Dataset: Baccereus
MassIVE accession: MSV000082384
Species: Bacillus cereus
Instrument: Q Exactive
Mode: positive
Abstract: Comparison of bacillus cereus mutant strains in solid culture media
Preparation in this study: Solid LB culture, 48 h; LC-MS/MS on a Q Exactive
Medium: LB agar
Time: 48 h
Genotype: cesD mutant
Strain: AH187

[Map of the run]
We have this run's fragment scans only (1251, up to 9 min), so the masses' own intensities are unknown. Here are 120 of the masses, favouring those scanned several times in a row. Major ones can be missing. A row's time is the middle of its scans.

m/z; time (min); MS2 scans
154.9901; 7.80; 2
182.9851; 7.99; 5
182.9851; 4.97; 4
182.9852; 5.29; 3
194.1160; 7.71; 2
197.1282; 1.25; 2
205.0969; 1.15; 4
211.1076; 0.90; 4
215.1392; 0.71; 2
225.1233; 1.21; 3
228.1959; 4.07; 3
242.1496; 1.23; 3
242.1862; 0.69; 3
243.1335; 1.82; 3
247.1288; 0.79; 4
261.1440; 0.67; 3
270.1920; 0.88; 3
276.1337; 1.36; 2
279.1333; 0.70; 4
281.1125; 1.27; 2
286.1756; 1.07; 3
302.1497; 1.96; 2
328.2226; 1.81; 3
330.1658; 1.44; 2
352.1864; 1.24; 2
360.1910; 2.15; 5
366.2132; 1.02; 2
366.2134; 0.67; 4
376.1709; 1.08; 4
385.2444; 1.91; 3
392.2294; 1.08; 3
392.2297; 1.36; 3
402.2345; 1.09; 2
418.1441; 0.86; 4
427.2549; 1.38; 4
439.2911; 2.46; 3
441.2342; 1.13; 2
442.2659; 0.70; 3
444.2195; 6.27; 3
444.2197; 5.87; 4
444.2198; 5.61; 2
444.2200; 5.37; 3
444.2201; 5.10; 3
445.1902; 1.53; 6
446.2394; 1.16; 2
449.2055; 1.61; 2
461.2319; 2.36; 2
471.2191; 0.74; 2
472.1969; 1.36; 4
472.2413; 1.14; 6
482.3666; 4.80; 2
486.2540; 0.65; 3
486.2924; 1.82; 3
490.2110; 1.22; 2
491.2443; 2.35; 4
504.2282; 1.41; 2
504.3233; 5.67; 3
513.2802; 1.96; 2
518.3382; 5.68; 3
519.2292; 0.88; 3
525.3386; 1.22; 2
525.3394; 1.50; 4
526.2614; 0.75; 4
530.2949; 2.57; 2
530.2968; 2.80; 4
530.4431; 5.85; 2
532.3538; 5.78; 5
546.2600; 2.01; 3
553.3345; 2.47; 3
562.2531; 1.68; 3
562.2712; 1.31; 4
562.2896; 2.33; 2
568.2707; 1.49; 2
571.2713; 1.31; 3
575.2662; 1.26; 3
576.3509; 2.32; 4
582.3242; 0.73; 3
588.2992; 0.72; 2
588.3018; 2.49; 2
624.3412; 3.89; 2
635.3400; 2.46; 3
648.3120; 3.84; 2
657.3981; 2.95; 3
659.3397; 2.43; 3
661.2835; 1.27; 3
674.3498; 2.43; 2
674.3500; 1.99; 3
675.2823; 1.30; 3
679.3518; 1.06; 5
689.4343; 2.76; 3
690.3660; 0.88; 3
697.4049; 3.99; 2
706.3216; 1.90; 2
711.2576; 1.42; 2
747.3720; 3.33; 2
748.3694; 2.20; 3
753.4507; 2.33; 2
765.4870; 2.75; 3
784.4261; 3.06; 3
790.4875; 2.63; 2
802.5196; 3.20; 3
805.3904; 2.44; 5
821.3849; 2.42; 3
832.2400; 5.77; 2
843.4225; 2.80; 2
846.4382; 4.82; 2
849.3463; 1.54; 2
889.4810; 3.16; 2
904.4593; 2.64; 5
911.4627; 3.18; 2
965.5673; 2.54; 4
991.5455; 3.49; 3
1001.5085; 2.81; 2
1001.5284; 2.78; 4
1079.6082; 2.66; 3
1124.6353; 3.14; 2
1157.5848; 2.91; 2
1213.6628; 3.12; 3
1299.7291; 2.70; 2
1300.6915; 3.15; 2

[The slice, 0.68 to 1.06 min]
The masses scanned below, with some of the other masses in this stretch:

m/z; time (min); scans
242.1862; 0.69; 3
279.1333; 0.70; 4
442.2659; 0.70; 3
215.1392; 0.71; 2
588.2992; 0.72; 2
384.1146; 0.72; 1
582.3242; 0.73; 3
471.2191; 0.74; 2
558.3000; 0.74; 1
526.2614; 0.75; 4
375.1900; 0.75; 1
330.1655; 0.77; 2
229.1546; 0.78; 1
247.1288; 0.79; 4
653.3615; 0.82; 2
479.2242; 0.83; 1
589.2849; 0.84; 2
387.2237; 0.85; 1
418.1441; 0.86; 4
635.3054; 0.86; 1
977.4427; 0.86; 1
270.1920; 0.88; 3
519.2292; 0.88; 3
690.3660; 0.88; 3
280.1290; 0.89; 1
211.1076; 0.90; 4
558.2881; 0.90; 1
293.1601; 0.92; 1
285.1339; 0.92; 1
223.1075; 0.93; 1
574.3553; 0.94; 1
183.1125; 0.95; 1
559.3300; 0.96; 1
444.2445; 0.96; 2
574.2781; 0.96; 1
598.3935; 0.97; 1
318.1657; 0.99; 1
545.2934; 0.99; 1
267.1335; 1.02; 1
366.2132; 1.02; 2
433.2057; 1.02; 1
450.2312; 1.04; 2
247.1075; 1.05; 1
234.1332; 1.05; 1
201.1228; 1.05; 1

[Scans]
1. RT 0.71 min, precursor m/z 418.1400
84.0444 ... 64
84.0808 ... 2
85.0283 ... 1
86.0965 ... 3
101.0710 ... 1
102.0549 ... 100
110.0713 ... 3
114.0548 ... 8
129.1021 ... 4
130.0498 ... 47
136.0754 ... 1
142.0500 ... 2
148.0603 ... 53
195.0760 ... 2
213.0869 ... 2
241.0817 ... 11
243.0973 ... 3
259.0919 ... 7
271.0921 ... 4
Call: Low-mass fragments fit 130.0498 C5H8NO3+, 114.0548 C5H8NO2+, 102.0549 C4H8NO2+, 84.0444 C4H6NO+. Tentative formulas, best first: C23H20N3O5+ 0.44.

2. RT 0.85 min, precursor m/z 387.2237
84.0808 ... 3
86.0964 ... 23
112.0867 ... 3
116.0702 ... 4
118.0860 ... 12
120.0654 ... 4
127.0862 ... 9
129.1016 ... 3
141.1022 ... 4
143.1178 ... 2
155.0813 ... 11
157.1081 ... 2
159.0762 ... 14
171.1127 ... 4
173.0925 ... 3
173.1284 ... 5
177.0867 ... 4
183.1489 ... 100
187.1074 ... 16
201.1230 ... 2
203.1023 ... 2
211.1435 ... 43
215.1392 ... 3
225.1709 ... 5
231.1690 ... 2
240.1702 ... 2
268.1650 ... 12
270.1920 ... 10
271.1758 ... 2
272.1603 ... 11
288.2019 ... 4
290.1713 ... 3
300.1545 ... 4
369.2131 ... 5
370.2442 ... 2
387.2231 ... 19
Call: Ion C17H31N4O6+, likely [M+H]+ of C17H30N4O6; structure open. Estimated probability 0.98. Likely class: Polypeptides.
Ranked candidates for C17H30N4O6 [M+H]+: 0.13 CC(C)CC(NC(=O)C1CCCN1)C(=O)NCC(=O)NC(C(=O)O)C(C)O (in silico) | 0.07 CCC(C)C(NC(=O)C1CCCN1)C(=O)NCC(=O)NC(C(=O)O)C(C)O (in silico) | 0.80 other

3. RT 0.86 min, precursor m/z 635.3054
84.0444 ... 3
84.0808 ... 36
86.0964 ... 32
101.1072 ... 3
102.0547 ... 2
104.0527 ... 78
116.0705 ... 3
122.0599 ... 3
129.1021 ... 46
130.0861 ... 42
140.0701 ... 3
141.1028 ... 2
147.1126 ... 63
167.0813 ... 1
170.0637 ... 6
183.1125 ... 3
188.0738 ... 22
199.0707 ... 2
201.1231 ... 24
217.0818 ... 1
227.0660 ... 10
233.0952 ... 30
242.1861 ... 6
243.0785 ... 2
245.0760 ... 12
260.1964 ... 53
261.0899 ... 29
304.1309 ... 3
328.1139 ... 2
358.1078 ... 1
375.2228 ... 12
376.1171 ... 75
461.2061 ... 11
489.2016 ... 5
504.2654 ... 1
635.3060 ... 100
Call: Low-mass fragments fit 147.1126 C6H15N2O2+, 86.0964 C5H12N+, 84.0808 C5H10N+.

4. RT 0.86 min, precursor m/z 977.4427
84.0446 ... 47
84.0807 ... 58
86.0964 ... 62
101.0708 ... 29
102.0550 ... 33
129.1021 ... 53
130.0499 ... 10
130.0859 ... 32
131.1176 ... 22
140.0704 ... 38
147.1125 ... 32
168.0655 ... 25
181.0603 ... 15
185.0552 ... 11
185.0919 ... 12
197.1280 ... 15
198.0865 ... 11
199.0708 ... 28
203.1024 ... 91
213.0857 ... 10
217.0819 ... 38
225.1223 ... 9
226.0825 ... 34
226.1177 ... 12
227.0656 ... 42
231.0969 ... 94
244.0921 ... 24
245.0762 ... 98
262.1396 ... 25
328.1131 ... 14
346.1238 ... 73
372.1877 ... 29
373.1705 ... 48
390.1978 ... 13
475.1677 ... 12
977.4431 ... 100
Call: Low-mass fragments fit 147.1125 C6H15N2O2+, 102.0550 C4H8NO2+, 86.0964 C5H12N+, 84.0807 C5H10N+, 84.0446 C4H6NO+.

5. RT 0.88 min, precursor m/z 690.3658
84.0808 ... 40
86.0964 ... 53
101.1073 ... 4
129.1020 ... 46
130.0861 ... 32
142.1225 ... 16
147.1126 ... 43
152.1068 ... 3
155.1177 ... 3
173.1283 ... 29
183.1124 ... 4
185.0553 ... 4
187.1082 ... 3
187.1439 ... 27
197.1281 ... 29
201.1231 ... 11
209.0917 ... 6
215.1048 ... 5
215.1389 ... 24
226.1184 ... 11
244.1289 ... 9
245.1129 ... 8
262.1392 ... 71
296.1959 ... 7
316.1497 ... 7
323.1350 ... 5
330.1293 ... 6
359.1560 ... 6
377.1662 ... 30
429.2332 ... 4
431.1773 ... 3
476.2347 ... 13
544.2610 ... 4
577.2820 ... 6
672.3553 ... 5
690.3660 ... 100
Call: Ion C29H52N7O12+, likely [M+H]+ of C29H51N7O12; structure open. Estimated probability 0.99.

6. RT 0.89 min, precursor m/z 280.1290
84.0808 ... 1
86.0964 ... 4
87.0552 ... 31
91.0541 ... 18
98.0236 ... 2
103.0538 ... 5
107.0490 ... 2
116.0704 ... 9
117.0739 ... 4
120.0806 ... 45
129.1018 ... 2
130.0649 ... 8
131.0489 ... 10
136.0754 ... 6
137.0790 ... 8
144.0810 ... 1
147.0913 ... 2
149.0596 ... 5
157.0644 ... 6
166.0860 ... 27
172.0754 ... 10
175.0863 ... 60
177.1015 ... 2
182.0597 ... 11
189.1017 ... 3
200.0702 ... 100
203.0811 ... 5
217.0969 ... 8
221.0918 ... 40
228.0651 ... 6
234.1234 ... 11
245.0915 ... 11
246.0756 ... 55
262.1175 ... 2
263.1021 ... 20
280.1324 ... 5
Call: Level 2: asparaginyl-phenylalanine | C13H17N3O4 | [M+H]+ | c1cccc(CC(NC(=O)C(N)CC(N)=O)C(=O)O)c1

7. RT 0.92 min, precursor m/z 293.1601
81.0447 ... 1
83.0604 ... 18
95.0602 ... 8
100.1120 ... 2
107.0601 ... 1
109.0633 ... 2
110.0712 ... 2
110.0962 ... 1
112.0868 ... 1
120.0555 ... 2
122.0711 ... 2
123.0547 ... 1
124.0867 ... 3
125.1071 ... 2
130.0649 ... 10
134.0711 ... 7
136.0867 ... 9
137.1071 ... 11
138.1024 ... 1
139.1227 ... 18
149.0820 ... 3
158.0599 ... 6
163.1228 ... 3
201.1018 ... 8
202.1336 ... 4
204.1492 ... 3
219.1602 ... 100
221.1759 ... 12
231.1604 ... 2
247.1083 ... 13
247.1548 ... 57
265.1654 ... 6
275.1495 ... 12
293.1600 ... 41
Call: Mass differences fit H2O to 275.1495, CH2O2 to 247.1548, C2H2O3 to 219.1602. Ion formula C14H21N4O3+; adduct and structure open. This scan alone may not settle the call. Estimated probability 0.94.

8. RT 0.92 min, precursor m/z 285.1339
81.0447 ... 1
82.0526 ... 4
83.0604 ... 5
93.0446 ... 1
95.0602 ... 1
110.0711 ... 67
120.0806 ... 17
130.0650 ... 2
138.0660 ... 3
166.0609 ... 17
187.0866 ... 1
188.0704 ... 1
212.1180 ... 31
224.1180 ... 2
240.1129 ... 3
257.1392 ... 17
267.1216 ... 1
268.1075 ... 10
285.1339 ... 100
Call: Mass differences fit NH3 to 268.1075, CO to 257.1392. [M+H]+ of C15H16N4O2; probably CYCLO(-HIS-PHE), O=C1NC(Cc2cnc[nH]2)C(=O)NC1Cc1ccccc1 or a near isomer. Estimated probability 0.71. Likely class: Carboxylic acids and derivatives.

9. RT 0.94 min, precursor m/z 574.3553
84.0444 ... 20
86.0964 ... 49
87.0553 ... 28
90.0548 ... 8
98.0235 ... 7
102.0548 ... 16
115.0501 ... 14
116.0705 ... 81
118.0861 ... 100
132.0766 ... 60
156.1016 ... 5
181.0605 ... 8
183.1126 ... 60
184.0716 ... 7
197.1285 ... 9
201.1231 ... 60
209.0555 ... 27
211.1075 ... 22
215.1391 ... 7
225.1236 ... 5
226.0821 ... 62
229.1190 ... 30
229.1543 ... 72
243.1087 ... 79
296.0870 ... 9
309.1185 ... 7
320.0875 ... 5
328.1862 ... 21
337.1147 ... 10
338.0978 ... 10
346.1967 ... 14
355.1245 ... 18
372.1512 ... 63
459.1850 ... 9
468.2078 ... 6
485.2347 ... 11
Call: Low-mass fragments fit 118.0861 C5H12NO2+, 116.0705 C5H10NO2+, 87.0553 C3H7N2O+, 86.0964 C5H12N+, 84.0444 C4H6NO+.

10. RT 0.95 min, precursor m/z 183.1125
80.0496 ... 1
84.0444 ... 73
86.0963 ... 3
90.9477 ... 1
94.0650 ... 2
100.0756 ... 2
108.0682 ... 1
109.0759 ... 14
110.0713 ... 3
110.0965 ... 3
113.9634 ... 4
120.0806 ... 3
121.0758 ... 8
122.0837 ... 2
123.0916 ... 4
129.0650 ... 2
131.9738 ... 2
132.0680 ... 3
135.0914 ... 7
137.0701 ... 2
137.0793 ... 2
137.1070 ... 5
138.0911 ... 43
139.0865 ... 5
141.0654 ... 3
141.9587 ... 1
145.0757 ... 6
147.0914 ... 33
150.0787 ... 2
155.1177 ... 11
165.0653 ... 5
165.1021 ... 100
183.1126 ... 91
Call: Ion formula C9H15N2O2+; adduct and structure open. Possibly formed in the source. Estimated probability 0.95.

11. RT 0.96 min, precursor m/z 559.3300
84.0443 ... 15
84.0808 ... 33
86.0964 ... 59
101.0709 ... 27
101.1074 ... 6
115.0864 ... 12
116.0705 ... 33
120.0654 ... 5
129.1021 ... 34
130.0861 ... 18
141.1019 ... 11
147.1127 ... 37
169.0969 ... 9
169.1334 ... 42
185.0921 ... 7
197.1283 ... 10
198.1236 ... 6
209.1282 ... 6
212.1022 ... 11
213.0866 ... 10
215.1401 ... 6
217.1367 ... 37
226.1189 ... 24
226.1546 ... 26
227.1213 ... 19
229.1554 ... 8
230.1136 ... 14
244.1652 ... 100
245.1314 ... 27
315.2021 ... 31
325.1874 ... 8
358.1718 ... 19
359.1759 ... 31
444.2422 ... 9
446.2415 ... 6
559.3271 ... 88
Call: Ion C25H47N6O6S+, likely [M+H]+ of C25H46N6O6S; structure open. Estimated probability 0.93. Likely class: Polypeptides.

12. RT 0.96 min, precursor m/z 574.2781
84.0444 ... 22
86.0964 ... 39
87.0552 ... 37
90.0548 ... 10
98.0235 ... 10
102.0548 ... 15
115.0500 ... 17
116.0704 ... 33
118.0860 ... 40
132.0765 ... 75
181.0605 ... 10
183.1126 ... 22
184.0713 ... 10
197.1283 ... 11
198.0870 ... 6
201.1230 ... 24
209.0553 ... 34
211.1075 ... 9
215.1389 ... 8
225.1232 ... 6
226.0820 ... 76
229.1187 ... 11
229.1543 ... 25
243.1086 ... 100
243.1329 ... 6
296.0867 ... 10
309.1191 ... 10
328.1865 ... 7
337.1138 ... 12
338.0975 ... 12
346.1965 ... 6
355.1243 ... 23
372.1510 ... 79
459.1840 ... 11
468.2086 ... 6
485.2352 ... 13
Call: Ion C23H40N7O10+, likely [M+H]+ of C23H39N7O10; structure open. Estimated probability 0.97.

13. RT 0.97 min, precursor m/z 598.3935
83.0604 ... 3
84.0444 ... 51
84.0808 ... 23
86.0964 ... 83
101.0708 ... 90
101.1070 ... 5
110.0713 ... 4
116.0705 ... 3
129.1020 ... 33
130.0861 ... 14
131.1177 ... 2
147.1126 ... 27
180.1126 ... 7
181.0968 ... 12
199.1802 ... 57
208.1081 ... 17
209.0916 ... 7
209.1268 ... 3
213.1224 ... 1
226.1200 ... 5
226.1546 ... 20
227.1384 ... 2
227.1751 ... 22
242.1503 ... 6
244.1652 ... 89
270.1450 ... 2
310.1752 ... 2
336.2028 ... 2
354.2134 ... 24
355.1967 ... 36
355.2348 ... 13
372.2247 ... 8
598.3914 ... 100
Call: Ion C28H52N7O7+, likely [M+H]+ of C28H51N7O7; structure open. Estimated probability 1.00.

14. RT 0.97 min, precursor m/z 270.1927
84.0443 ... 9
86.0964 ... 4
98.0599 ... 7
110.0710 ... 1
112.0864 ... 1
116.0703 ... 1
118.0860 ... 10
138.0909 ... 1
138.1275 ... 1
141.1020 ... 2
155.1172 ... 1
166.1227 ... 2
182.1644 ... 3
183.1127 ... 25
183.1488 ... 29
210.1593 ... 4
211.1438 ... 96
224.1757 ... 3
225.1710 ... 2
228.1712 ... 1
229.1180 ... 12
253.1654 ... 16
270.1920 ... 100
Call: Ion C12H24N5O2+, likely [M+H]+ of C12H23N5O2; structure open. Estimated probability 0.96. Likely class: Carboxylic acids and derivatives.
Ranked candidates for C12H23N5O2 [M+H]+: 0.42 cyclo(L-Leu-Arg), CC(C)CC1NC(=O)C(CCCNC(=N)N)NC1=O | 0.08 CCC(C)C1NC(=O)C(CCCNC(=N)N)NC1=O (in silico) | 0.50 other

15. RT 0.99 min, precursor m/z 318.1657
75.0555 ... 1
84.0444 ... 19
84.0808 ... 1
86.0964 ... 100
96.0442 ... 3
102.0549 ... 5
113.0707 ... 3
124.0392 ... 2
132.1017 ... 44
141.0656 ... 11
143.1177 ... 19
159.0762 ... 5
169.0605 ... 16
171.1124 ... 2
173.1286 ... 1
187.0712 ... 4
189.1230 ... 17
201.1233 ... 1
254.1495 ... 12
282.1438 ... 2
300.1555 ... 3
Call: Ion C13H24N3O6+, likely [M+H]+ of C13H23N3O6; structure open. Estimated probability 1.00. Likely class: Carboxylic acids and derivatives.
Ranked candidates for C13H23N3O6 [M+H]+: 0.16 Glu-Gly-Leu, CC(C)CC(NC(=O)CNC(=O)C(N)CCC(=O)O)C(=O)O | 0.08 Glu-Gly-Ile, CCC(C)C(NC(=O)CNC(=O)C(N)CCC(=O)O)C(=O)O | 0.76 other

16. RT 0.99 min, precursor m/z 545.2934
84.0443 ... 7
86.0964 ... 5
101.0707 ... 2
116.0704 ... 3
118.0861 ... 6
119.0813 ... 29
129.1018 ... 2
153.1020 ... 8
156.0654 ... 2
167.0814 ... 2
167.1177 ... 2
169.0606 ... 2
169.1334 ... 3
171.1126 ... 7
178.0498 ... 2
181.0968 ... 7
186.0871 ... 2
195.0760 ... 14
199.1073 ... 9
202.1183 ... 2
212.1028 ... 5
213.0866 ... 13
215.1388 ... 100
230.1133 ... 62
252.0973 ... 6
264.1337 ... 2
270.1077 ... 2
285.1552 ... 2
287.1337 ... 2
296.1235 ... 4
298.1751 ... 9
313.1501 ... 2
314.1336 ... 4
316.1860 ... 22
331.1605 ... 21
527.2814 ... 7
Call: Ion C23H41N6O9+, likely [M+H]+ of C23H40N6O9; structure open. Estimated probability 0.98. Likely class: Carboxylic acids and derivatives.
Ranked candidates for C23H40N6O9 [M+H]+: 0.22 CC(C)C(NC(=O)C1CCCN1C(=O)C(NC(=O)C(CCC(N)=O)NC(=O)C(N)C(C)O)C(C)O)C(=O)O (in silico) | 0.78 other

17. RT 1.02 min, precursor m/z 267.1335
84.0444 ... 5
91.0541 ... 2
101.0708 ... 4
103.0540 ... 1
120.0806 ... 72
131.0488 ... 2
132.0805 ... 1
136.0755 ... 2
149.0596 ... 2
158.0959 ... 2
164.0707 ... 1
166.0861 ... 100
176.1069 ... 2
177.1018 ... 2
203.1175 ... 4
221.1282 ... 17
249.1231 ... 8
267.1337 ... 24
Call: Ion formula C13H19N2O4+; adduct and structure open. Estimated probability 1.00. Likely class: Carboxylic acids and derivatives.

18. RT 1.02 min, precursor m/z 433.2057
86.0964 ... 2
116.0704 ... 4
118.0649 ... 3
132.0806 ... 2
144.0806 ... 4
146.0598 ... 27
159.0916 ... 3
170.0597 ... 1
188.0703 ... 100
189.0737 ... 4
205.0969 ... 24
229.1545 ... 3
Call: Ion C21H29N4O6+, likely [M+H]+ of C21H28N4O6; structure open. Estimated probability 0.97.

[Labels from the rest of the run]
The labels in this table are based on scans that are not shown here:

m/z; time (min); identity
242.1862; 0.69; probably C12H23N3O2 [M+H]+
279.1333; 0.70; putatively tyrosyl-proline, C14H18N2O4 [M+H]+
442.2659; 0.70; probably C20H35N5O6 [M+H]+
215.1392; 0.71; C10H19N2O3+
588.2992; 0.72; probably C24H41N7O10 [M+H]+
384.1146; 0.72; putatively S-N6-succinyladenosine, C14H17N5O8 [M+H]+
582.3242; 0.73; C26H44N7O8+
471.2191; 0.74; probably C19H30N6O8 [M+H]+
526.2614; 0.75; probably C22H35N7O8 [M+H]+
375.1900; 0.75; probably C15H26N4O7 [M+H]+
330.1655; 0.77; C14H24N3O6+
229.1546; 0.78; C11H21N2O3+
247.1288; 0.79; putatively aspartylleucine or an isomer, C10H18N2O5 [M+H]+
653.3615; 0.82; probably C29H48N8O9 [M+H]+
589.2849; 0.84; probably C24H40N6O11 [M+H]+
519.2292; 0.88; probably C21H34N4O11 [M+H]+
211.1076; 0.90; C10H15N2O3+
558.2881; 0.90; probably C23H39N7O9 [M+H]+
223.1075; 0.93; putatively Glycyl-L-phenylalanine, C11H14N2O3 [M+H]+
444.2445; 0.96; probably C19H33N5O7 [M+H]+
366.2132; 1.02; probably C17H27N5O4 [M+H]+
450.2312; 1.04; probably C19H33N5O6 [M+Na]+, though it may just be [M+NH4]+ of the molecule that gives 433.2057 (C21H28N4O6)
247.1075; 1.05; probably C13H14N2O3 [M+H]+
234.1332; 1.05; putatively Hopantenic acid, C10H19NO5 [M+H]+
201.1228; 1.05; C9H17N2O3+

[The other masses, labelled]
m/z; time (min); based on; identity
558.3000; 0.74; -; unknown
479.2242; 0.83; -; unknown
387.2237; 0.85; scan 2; probably C17H30N4O6 [M+H]+
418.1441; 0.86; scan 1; unknown
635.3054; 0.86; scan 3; unknown
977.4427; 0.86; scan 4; unknown
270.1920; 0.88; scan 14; probably C12H23N5O2 [M+H]+
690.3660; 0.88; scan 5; probably C29H51N7O12 [M+H]+
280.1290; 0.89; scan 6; putatively asparaginyl-phenylalanine, C13H17N3O4 [M+H]+
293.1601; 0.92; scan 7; probably C14H21N4O3+
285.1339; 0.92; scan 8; likely CYCLO(-HIS-PHE) or an isomer, C15H16N4O2 [M+H]+
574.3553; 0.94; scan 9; unknown
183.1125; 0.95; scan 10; C9H15N2O2+
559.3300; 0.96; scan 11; probably C25H46N6O6S [M+H]+
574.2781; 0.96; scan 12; probably C23H39N7O10 [M+H]+
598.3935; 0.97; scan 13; probably C28H51N7O7 [M+H]+
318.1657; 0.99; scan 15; probably C13H23N3O6 [M+H]+
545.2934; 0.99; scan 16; probably C23H40N6O9 [M+H]+
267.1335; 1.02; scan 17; C13H19N2O4+
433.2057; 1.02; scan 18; probably C21H28N4O6 [M+H]+